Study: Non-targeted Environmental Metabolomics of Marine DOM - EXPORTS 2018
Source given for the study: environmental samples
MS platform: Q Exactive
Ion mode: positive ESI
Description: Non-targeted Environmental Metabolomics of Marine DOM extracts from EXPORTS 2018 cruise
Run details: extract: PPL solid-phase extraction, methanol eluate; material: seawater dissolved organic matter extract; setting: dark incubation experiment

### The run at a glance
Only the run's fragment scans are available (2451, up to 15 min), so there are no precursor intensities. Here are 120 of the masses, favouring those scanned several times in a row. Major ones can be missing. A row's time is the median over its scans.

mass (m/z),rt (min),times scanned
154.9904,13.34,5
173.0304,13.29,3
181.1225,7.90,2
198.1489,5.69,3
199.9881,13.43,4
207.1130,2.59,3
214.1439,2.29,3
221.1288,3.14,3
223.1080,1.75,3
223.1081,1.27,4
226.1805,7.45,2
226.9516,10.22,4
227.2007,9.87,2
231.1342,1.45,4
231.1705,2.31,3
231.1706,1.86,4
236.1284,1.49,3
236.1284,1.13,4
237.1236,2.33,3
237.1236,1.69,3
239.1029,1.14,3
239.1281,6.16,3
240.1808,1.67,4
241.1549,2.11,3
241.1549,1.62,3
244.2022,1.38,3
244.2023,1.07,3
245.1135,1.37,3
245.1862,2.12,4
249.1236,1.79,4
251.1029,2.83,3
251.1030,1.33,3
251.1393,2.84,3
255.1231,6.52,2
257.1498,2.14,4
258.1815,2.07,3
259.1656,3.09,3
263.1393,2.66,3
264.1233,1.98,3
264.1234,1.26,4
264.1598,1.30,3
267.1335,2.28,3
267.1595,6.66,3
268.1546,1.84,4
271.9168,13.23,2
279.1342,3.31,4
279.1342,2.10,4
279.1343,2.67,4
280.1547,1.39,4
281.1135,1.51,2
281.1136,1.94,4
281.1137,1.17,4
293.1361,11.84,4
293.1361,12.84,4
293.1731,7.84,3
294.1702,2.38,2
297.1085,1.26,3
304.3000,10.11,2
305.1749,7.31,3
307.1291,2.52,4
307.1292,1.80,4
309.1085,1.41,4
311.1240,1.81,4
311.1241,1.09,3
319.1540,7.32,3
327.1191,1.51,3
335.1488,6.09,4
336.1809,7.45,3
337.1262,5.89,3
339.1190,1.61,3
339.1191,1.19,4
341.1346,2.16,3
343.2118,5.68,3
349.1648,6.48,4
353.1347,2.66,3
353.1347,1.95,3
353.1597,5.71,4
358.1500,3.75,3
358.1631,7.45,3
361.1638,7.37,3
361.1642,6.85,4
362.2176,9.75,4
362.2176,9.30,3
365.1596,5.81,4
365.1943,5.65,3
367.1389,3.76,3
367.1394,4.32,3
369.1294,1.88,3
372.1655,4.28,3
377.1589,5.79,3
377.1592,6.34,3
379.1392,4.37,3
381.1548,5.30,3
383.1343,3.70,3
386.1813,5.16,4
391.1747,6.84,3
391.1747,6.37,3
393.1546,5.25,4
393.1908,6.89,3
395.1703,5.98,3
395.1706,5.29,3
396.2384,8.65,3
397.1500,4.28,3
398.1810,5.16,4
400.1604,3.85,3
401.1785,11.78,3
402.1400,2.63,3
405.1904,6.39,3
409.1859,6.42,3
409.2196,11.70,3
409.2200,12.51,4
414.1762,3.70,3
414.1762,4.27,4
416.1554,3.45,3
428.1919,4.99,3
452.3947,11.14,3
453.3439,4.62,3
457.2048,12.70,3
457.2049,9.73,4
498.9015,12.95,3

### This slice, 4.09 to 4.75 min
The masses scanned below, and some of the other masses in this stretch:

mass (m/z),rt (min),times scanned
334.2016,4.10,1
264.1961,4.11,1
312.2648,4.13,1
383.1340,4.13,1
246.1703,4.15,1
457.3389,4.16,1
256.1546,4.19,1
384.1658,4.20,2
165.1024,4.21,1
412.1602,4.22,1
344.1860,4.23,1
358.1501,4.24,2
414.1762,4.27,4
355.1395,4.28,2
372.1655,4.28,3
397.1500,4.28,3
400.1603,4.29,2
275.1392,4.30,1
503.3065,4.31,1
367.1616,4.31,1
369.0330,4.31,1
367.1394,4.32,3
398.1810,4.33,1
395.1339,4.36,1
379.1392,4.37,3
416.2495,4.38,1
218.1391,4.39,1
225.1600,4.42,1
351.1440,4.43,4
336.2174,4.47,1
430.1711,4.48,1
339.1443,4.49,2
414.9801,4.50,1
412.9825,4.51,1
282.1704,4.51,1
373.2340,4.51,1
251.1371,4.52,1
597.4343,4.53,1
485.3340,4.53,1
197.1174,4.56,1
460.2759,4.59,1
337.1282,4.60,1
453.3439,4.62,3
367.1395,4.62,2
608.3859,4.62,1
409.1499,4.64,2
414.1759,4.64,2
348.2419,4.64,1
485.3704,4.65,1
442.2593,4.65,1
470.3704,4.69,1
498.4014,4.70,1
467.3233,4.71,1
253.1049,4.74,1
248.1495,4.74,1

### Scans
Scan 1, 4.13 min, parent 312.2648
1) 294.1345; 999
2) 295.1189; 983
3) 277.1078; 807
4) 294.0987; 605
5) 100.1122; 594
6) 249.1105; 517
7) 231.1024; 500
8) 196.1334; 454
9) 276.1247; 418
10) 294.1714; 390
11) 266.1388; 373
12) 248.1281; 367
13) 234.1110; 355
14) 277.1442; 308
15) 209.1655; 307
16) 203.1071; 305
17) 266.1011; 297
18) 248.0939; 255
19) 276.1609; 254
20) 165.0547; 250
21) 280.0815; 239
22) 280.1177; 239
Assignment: Low-mass fragments fit 100.1122 C6H14N+. No formula scored well. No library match.

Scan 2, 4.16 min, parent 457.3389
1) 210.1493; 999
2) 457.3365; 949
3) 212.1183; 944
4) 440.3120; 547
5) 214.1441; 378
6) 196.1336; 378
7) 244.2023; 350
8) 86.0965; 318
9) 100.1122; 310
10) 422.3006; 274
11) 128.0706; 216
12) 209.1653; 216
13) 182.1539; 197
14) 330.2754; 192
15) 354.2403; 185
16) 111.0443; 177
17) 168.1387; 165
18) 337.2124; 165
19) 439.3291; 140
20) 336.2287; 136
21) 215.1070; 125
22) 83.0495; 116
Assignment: C23H45N4O5+; most likely C23H44N4O5 as [M+H]+. No structure assigned. Estimated probability 0.83.
Annotated peaks:
  83.0495 = C5H7O+
  86.0965 = C5H12N+
  100.1122 = C6H14N+
  111.0443 = C6H7O2+
  128.0706 = C6H10NO2+
  168.1387 = C10H18NO+
  182.1539 = C11H20NO+
  196.1336 = C11H18NO2+
  209.1653 = C12H21N2O+
  210.1493 = C12H20NO2+
  212.1183 = C13H14N3+
  214.1441 = C11H20NO3+
  215.1070 = C14H15O2+
  244.2023 = C12H26N3O2+
  330.2754 = C17H36N3O3+
  336.2287 = C20H32O4+•
  422.3006 = C23H40N3O4+
  439.3291 = C23H43N4O4+
  440.3120 = C23H42N3O5+
  457.3365 = C23H45N4O5+ (precursor)

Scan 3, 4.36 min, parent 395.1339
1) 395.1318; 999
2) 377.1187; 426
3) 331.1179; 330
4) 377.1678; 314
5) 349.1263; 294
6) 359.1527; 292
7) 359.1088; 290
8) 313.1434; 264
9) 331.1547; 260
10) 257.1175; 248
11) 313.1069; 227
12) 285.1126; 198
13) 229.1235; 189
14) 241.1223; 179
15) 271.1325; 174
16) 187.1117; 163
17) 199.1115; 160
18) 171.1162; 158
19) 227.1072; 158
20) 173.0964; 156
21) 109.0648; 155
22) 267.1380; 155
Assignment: C19H23O9+; most likely C19H22O9 as [M+H]+. No structure assigned. Estimated probability 0.88.
Annotated peaks:
  109.0648 = C7H9O+
  171.1162 = C13H15+
  173.0964 = C12H13O+
  187.1117 = C13H15O+
  199.1115 = C14H15O+
  227.1072 = C15H15O2+
  229.1235 = C15H17O2+
  241.1223 = C16H17O2+
  257.1175 = C16H17O3+
  271.1325 = C17H19O3+
  285.1126 = C17H17O4+
  313.1069 = C18H17O5+
  331.1179 = C18H19O6+
  395.1318 = C19H23O9+ (precursor)

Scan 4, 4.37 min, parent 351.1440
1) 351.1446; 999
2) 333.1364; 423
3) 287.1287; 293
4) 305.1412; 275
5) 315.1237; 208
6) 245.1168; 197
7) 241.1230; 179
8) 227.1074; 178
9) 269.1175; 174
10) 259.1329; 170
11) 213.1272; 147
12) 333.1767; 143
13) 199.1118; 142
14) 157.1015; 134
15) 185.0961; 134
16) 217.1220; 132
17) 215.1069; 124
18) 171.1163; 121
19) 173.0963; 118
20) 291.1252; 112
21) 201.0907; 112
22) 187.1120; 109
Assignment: C18H23O7+; most likely C18H22O7 as [M+H]+. No structure assigned. Estimated probability 0.93.
Annotated peaks:
  157.1015 = C12H13+
  171.1163 = C13H15+
  173.0963 = C12H13O+
  185.0961 = C13H13O+
  187.1120 = C13H15O+
  199.1118 = C14H15O+
  201.0907 = C13H13O2+
  213.1272 = C15H17O+
  215.1069 = C14H15O2+
  217.1220 = C14H17O2+
  227.1074 = C15H15O2+
  241.1230 = C16H17O2+
  245.1168 = C15H17O3+
  259.1329 = C16H19O3+
  269.1175 = C17H17O3+
  287.1287 = C17H19O4+
  315.1237 = C18H19O5+
  351.1446 = C18H23O7+ (precursor)

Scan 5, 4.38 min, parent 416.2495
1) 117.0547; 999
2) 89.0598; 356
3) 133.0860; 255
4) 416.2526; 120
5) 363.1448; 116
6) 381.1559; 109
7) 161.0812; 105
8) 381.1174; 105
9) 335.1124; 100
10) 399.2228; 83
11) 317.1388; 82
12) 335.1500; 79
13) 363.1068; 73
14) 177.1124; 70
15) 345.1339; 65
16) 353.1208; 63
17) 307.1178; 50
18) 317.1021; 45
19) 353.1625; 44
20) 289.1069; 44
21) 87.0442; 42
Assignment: Tentatively COC(=O)COCCOCCOCCOCCOCCOCCOCCO or a related isomer (C17H34O10, [M+NH4]+). Estimated probability 0.52. Class: Carboxylic acids and derivatives.
Annotated peaks:
  87.0442 = C4H7O2+
  89.0598 = C4H9O2+
  117.0547 = C5H9O3+
  133.0860 = C6H13O3+
  161.0812 = C7H13O4+
  177.1124 = C8H17O4+
  399.2228 = C17H35O10+
  416.2526 = C17H38NO10+ (precursor)
Possible structures for C17H34O10 [M+NH4]+ (probability):
  COC(=O)COCCOCCOCCOCCOCCOCCOCCO, p=0.38
  none of these, p=0.62

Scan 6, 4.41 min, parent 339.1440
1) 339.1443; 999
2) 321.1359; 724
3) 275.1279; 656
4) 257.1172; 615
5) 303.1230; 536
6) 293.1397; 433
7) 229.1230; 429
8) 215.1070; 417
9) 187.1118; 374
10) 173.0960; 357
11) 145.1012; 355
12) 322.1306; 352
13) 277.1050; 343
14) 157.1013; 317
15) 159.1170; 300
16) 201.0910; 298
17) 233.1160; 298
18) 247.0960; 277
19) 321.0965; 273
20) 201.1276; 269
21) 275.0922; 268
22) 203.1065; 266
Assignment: C17H23O7+; most likely C17H22O7 as [M+H]+. No structure assigned. Estimated probability 0.94.
Annotated peaks:
  145.1012 = C11H13+
  157.1013 = C12H13+
  159.1170 = C12H15+
  173.0960 = C12H13O+
  187.1118 = C13H15O+
  201.0910 = C13H13O2+
  201.1276 = C14H17O+
  203.1065 = C13H15O2+
  215.1070 = C14H15O2+
  229.1230 = C15H17O2+
  247.0960 = C14H15O4+
  257.1172 = C16H17O3+
  275.0922 = C15H15O5+
  275.1279 = C16H19O4+
  293.1397 = C16H21O5+
  303.1230 = C17H19O5+
  339.1443 = C17H23O7+ (precursor)

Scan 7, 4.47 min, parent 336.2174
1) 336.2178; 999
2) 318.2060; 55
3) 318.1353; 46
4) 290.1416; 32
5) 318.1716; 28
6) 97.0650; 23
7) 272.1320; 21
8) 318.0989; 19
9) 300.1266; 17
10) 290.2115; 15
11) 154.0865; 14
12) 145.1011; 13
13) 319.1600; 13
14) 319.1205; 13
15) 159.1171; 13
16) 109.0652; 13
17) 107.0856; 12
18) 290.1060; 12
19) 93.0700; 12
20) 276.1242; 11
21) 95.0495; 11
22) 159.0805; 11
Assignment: Ion formula probably C19H30NO4+. Estimated probability 0.64.
Annotated peaks:
  93.0700 = C7H9+
  95.0495 = C6H7O+
  97.0650 = C6H9O+
  107.0856 = C8H11+
  109.0652 = C7H9O+
  145.1011 = C11H13+
  154.0865 = C8H12NO2+
  159.0805 = C11H11O+
  159.1171 = C12H15+
  290.2115 = C18H28NO2+
  318.2060 = C19H28NO3+
  336.2178 = C19H30NO4+ (precursor)

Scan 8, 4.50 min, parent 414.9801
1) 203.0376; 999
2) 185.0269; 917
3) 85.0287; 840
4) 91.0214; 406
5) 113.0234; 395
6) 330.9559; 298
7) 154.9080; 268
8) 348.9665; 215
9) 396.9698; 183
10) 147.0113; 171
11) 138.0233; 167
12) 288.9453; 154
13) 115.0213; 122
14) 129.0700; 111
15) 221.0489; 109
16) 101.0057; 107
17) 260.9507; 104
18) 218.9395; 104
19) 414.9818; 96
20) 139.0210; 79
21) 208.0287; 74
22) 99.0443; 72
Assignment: Precursor loses H2O to 396.9698. Low-mass fragments fit 129.0700 C10H9+, 113.0234 C5H5O3+, 99.0443 C5H7O2+, 85.0287 C4H5O2+. Candidate ion formulas, none certain: C17H13Cl2O6S+, score 0.11. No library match.

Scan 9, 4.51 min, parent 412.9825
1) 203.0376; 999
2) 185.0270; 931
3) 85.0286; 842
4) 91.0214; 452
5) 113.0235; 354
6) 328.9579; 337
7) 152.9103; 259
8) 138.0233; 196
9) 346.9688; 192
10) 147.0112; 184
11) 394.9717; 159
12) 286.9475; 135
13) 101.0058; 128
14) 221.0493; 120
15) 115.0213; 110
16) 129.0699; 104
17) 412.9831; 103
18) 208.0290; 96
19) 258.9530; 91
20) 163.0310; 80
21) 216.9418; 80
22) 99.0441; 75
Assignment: Likely metal adduct ion. Estimated probability 0.55.

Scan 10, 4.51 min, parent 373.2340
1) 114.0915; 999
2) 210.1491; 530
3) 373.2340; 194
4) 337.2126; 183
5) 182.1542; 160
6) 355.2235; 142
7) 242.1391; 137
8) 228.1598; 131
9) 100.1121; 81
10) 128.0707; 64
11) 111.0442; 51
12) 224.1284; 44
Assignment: Tentatively O=C(O)CCCCC(=O)NCCCCCCNC(=O)CCCCC(=O)O or a related isomer (C18H32N2O6, [M+H]+). Estimated probability 0.51. Class: Carboxylic acids and derivatives.
Annotated peaks:
  100.1121 = C6H14N+
  111.0442 = C6H7O2+
  114.0915 = C6H12NO+
  128.0707 = C6H10NO2+
  182.1542 = C11H20NO+
  210.1491 = C12H20NO2+
  224.1284 = C12H18NO3+
  228.1598 = C12H22NO3+
  242.1391 = C12H20NO4+
  337.2126 = C18H29N2O4+
  355.2235 = C18H31N2O5+
  373.2340 = C18H33N2O6+ (precursor)
Possible structures for C18H32N2O6 [M+H]+ (probability):
  O=C(O)CCCCC(=O)NCCCCCCNC(=O)CCCCC(=O)O, p=0.25
  none of these, p=0.75

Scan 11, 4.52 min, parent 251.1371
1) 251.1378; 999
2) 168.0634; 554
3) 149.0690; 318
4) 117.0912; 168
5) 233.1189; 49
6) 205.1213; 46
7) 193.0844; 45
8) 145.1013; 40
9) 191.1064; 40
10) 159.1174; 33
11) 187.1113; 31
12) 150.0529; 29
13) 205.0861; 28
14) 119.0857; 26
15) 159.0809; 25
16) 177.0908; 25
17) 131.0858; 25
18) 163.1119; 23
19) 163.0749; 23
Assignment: Ion formula probably C11H20N2NaO3+. Estimated probability 0.51.
Annotated peaks:
  117.0912 = C6H13O2+
  119.0857 = C9H11+
  131.0858 = C10H11+
  149.0690 = C6H10N2NaO+
  150.0529 = C6H9NNaO2+
  159.0809 = C11H11O+
  163.0749 = C10H11O2+
  163.1119 = C11H15O+
  168.0634 = C6H11NNaO3+
  177.0908 = C11H13O2+
  193.0844 = C9H14NaO3+
  251.1378 = C11H20N2NaO3+ (precursor)

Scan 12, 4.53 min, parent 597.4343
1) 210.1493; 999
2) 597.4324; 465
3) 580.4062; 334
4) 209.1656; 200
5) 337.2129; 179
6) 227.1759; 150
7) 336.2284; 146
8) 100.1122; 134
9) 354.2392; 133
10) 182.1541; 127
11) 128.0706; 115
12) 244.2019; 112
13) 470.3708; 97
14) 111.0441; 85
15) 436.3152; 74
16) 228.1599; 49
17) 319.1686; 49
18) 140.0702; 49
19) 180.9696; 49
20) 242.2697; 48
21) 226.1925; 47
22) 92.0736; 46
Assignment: C30H57N6O6+; most likely C30H56N6O6 as [M+H]+. No structure assigned. Estimated probability 0.92. Class: Fatty Acyls.
Annotated peaks:
  100.1122 = C6H14N+
  111.0441 = C6H7O2+
  128.0706 = C6H10NO2+
  140.0702 = C7H10NO2+
  182.1541 = C11H20NO+
  209.1656 = C12H21N2O+
  210.1493 = C12H20NO2+
  226.1925 = C12H24N3O+
  227.1759 = C12H23N2O2+
  228.1599 = C12H22NO3+
  244.2019 = C12H26N3O2+
  319.1686 = C22H23O2+
  336.2284 = C18H30N3O3+
  337.2129 = C18H29N2O4+
  354.2392 = C18H32N3O4+
  470.3708 = C24H48N5O4+
  580.4062 = C30H54N5O6+
  597.4324 = C30H57N6O6+ (precursor)
Possible structures for C30H56N6O6 [M+H]+ (probability):
  NC(=O)CCCCC(=O)NCCCCCCNC(=O)CCCCC(=O)NCCCCCCNC(=O)CCCCC(N)=O (in silico), p=0.14
  none of these, p=0.86

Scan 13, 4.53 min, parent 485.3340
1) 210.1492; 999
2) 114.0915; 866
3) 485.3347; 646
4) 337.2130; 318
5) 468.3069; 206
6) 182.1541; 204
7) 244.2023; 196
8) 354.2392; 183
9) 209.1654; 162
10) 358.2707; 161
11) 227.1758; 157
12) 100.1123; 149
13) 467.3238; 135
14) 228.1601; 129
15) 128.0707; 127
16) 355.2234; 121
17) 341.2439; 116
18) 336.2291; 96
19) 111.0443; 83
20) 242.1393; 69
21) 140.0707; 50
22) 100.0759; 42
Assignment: C24H45N4O6+; most likely C24H44N4O6 as [M+H]+. No structure assigned. Estimated probability 0.98. Class: Fatty Acyls.
Annotated peaks:
  100.0759 = C5H10NO+
  100.1123 = C6H14N+
  111.0443 = C6H7O2+
  114.0915 = C6H12NO+
  128.0707 = C6H10NO2+
  140.0707 = C7H10NO2+
  182.1541 = C11H20NO+
  209.1654 = C12H21N2O+
  210.1492 = C12H20NO2+
  227.1758 = C12H23N2O2+
  228.1601 = C12H22NO3+
  242.1393 = C12H20NO4+
  244.2023 = C12H26N3O2+
  336.2291 = C18H30N3O3+
  337.2130 = C18H29N2O4+
  341.2439 = C18H33N2O4+
  354.2392 = C18H32N3O4+
  355.2234 = C18H31N2O5+
  358.2707 = C18H36N3O4+
  467.3238 = C24H43N4O5+
  468.3069 = C24H42N3O6+
  485.3347 = C24H45N4O6+ (precursor)

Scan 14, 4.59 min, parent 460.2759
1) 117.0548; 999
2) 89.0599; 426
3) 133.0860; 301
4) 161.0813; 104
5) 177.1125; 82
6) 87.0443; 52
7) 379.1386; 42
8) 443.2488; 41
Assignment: [M+NH4]+ of C19H38O11, probably COC(=O)COCCOCCOCCOCCOCCOCCOCCOCCO. Estimated probability 0.72. Class: Carboxylic acids and derivatives.
Annotated peaks:
  87.0443 = C4H7O2+
  89.0599 = C4H9O2+ (*CCOCCO)
  117.0548 = C5H9O3+
  133.0860 = C6H13O3+ (*CCOCCOCCO)
  161.0813 = C7H13O4+
  177.1125 = C8H17O4+ (*CCOCCOCCOCCO)
  443.2488 = C19H39O11+
Possible structures for C19H38O11 [M+NH4]+ (probability):
  COC(=O)COCCOCCOCCOCCOCCOCCOCCOCCO, p=0.72
  O=C(O)CCOCCOCCOCCOCCOCCOCCOCCOCCO, p=0.05
  none of these, p=0.23

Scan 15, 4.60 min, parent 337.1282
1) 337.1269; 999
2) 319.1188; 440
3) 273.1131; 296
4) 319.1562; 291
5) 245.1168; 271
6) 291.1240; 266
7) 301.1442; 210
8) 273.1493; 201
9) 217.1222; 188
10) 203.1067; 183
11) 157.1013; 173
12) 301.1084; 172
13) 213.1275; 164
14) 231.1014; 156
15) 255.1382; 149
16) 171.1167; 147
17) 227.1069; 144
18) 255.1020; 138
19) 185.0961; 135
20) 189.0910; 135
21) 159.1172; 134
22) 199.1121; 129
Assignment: The ion is C17H21O7+. Estimated probability 0.98.
Annotated peaks:
  157.1013 = C12H13+
  159.1172 = C12H15+
  171.1167 = C13H15+
  185.0961 = C13H13O+
  189.0910 = C12H13O2+
  199.1121 = C14H15O+
  203.1067 = C13H15O2+
  213.1275 = C15H17O+
  217.1222 = C14H17O2+
  227.1069 = C15H15O2+
  231.1014 = C14H15O3+
  245.1168 = C15H17O3+
  255.1020 = C16H15O3+
  273.1131 = C16H17O4+
  291.1240 = C16H19O5+
  301.1084 = C17H17O5+
  319.1188 = C17H19O6+
  337.1269 = C17H21O7+ (precursor)

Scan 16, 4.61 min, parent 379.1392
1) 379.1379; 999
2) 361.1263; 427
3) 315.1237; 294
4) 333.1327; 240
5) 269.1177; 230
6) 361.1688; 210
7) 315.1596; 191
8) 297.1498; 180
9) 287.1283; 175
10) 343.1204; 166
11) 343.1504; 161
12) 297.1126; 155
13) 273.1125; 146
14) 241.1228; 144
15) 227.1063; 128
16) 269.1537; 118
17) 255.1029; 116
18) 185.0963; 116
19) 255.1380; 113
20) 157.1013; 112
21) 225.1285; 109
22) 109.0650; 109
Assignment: The ion is C19H23O8+. Estimated probability 0.98.
Annotated peaks:
  109.0650 = C7H9O+
  157.1013 = C12H13+
  185.0963 = C13H13O+
  225.1285 = C16H17O+
  227.1063 = C15H15O2+
  241.1228 = C16H17O2+
  255.1380 = C17H19O2+
  269.1177 = C17H17O3+
  273.1125 = C16H17O4+
  287.1283 = C17H19O4+
  297.1126 = C18H17O4+
  315.1237 = C18H19O5+
  333.1327 = C18H21O6+
  379.1379 = C19H23O8+ (precursor)

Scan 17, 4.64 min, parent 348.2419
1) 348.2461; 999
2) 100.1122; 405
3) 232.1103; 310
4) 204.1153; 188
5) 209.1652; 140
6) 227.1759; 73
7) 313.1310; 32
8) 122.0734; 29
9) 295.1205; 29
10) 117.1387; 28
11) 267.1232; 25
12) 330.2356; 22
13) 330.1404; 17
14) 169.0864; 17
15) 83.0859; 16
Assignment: Low-mass fragments fit 117.1387 C6H17N2+, 100.1122 C6H14N+. No formula scored well. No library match.

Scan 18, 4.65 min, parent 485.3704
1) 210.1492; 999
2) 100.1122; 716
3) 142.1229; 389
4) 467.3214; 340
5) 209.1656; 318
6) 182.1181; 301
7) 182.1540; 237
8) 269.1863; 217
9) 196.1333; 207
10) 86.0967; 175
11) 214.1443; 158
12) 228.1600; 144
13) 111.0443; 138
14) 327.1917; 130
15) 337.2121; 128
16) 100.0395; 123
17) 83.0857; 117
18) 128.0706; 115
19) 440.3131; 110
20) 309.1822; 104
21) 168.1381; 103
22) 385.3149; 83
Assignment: Precursor loses C2H7N to 440.3131. Candidate ion formulas, none certain: C25H49N4O5+, score 0.52. Top candidate: [M+H]+ of C25H48N4O5. If C25H49N4O5+: assigned ions: 440.3131 C23H42N3O5+, 327.1917 C16H27N2O5+, 269.1863 C14H25N2O3+, 228.1600 C12H22NO3+, 214.1443 C11H20NO3+, 210.1492 C12H20NO2+, 209.1656 C12H21N2O+, 196.1333 C11H18NO2+, 182.1540 C11H20NO+, 182.1181 C10H16NO2+, 168.1381 C10H18NO+, 142.1229 C8H16NO+, 128.0706 C6H10NO2+, 111.0443 C6H7O2+, 100.1122 C6H14N+, 100.0395 C4H6NO2+, 86.0967 C5H12N+, 83.0857 C6H11+. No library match.

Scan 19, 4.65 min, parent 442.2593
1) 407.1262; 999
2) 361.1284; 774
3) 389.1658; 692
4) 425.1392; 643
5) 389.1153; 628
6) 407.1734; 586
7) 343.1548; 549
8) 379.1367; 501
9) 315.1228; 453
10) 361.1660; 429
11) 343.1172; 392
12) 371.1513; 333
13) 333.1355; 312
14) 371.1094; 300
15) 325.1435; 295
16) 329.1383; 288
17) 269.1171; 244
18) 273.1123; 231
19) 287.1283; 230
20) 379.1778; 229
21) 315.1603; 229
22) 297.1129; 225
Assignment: No formula scored well. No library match.

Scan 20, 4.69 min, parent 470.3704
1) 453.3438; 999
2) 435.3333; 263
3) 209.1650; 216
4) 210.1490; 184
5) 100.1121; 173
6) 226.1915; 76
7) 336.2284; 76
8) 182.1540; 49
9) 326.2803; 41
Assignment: Tentatively O=C1CCCCC(=O)NCCCCCCNC(=O)CCCCC(=O)NCCCCCCN1 (C24H44N4O4, [M+NH4]+). Estimated probability 0.68. Class: Lactams.
Annotated peaks:
  100.1121 = C6H14N+
  182.1540 = C11H20NO+
  209.1650 = C12H21N2O+
  210.1490 = C12H20NO2+
  226.1915 = C12H24N3O+
  326.2803 = C18H36N3O2+
  435.3333 = C24H43N4O3+
  453.3438 = C24H45N4O4+
Possible structures for C24H44N4O4 [M+NH4]+ (probability):
  O=C1CCCCC(=O)NCCCCCCNC(=O)CCCCC(=O)NCCCCCCN1, p=0.68
  none of these, p=0.32

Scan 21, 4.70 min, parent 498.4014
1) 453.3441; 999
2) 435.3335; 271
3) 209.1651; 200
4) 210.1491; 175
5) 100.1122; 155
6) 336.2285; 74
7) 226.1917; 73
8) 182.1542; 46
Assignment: Precursor loses C2H7N to 453.3441. Low-mass fragments fit 100.1122 C6H14N+. No formula scored well. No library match.

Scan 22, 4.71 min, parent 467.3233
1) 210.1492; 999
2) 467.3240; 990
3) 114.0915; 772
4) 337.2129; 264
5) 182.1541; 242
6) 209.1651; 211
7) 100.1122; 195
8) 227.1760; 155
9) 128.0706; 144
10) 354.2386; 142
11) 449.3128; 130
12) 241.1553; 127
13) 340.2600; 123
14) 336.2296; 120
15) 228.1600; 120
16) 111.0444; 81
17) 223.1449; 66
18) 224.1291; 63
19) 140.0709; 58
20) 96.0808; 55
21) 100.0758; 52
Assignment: C24H43N4O5+; most likely C24H42N4O5 as [M+H]+. No structure assigned. Estimated probability 0.82.
Annotated peaks:
  96.0808 = C6H10N+
  100.0758 = C5H10NO+
  100.1122 = C6H14N+
  111.0444 = C6H7O2+
  114.0915 = C6H12NO+
  128.0706 = C6H10NO2+
  140.0709 = C7H10NO2+
  182.1541 = C11H20NO+
  209.1651 = C12H21N2O+
  210.1492 = C12H20NO2+
  223.1449 = C12H19N2O2+
  224.1291 = C12H18NO3+
  227.1760 = C12H23N2O2+
  228.1600 = C12H22NO3+
  241.1553 = C12H21N2O3+
  337.2129 = C18H29N2O4+
  340.2600 = C18H34N3O3+
  354.2386 = C18H32N3O4+
  449.3128 = C24H41N4O4+
  467.3240 = C24H43N4O5+ (precursor)

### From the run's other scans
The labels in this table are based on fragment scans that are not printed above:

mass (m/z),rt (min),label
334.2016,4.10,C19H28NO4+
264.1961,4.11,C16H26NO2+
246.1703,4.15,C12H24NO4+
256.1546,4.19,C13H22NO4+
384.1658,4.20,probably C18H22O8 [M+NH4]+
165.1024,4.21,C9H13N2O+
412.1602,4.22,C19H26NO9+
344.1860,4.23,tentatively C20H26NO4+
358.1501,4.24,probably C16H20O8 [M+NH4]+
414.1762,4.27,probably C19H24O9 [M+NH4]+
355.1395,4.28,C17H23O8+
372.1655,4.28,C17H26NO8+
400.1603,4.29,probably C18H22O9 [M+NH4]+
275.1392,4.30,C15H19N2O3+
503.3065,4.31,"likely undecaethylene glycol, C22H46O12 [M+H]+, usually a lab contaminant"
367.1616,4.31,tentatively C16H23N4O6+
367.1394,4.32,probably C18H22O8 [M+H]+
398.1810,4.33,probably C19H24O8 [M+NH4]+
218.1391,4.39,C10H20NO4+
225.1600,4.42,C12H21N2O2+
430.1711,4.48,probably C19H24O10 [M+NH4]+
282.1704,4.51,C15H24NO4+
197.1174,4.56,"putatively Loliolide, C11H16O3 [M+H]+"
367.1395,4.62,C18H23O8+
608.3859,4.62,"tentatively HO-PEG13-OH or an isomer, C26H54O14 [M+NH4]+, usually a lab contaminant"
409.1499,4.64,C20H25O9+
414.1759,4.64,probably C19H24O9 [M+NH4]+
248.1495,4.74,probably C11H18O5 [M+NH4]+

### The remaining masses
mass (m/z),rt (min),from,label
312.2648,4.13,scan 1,unassigned
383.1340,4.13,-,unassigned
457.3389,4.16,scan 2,probably C23H44N4O5 [M+H]+
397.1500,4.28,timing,probably [M+H]+ of the molecule that gives 414.1762 (C19H24O9)
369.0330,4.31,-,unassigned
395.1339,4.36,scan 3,probably C19H22O9 [M+H]+
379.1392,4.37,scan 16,C19H23O8+
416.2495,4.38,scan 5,"tentatively COC(=O)COCCOCCOCCOCCOCCOCCOCCO or an isomer, C17H34O10 [M+NH4]+, usually a lab contaminant"
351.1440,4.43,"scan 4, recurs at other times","probably C18H22O7 [M+H]+ (perhaps background, or a peak's tail)"
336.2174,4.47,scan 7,tentatively C19H30NO4+
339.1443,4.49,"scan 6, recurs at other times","probably C17H22O7 [M+H]+ (perhaps background, or a peak's tail)"
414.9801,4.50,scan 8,unassigned
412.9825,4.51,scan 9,probably a metal adduct ion
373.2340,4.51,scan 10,"tentatively O=C(O)CCCCC(=O)NCCCCCCNC(=O)CCCCC(=O)O or an isomer, C18H32N2O6 [M+H]+, usually a lab contaminant"
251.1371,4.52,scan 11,tentatively C11H20N2NaO3+
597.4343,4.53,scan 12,probably C30H56N6O6 [M+H]+
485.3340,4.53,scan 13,probably C24H44N4O6 [M+H]+
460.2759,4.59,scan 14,"likely COC(=O)COCCOCCOCCOCCOCCOCCOCCOCCO, C19H38O11 [M+NH4]+, usually a lab contaminant"
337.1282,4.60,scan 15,C17H21O7+
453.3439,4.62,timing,"probably [M+H]+ of the molecule that gives 470.3704 (tentatively O=C1CCCCC(=O)NCCCCCCNC(=O)CCCCC(=O)NCCCCCCN1), usually a lab contaminant"
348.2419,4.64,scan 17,unassigned
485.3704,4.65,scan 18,unassigned
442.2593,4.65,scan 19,unassigned
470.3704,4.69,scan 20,"tentatively O=C1CCCCC(=O)NCCCCCCNC(=O)CCCCC(=O)NCCCCCCN1, C24H44N4O4 [M+NH4]+, usually a lab contaminant"
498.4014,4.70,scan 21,unassigned
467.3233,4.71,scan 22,probably C24H42N4O5 [M+H]+
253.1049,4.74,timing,probably [M+Na]+ of the molecule that gives 248.1495 (C11H18O5)

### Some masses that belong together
- At 4.27 min, 2 masses probably come from one molecule, C19H24O9: 414.1762 [M+NH4]+ and 397.1500 [M+H]+.
- At 4.69 min, 2 masses probably come from one molecule, tentatively O=C1CCCCC(=O)NCCCCCCNC(=O)CCCCC(=O)NCCCCCCN1 (C24H44N4O4), usually a lab contaminant: 470.3704 [M+NH4]+ and 453.3439 [M+H]+.
- At 4.74 min, 2 masses probably come from one molecule, C11H18O5: 248.1495 [M+NH4]+ and 253.1049 [M+Na]+.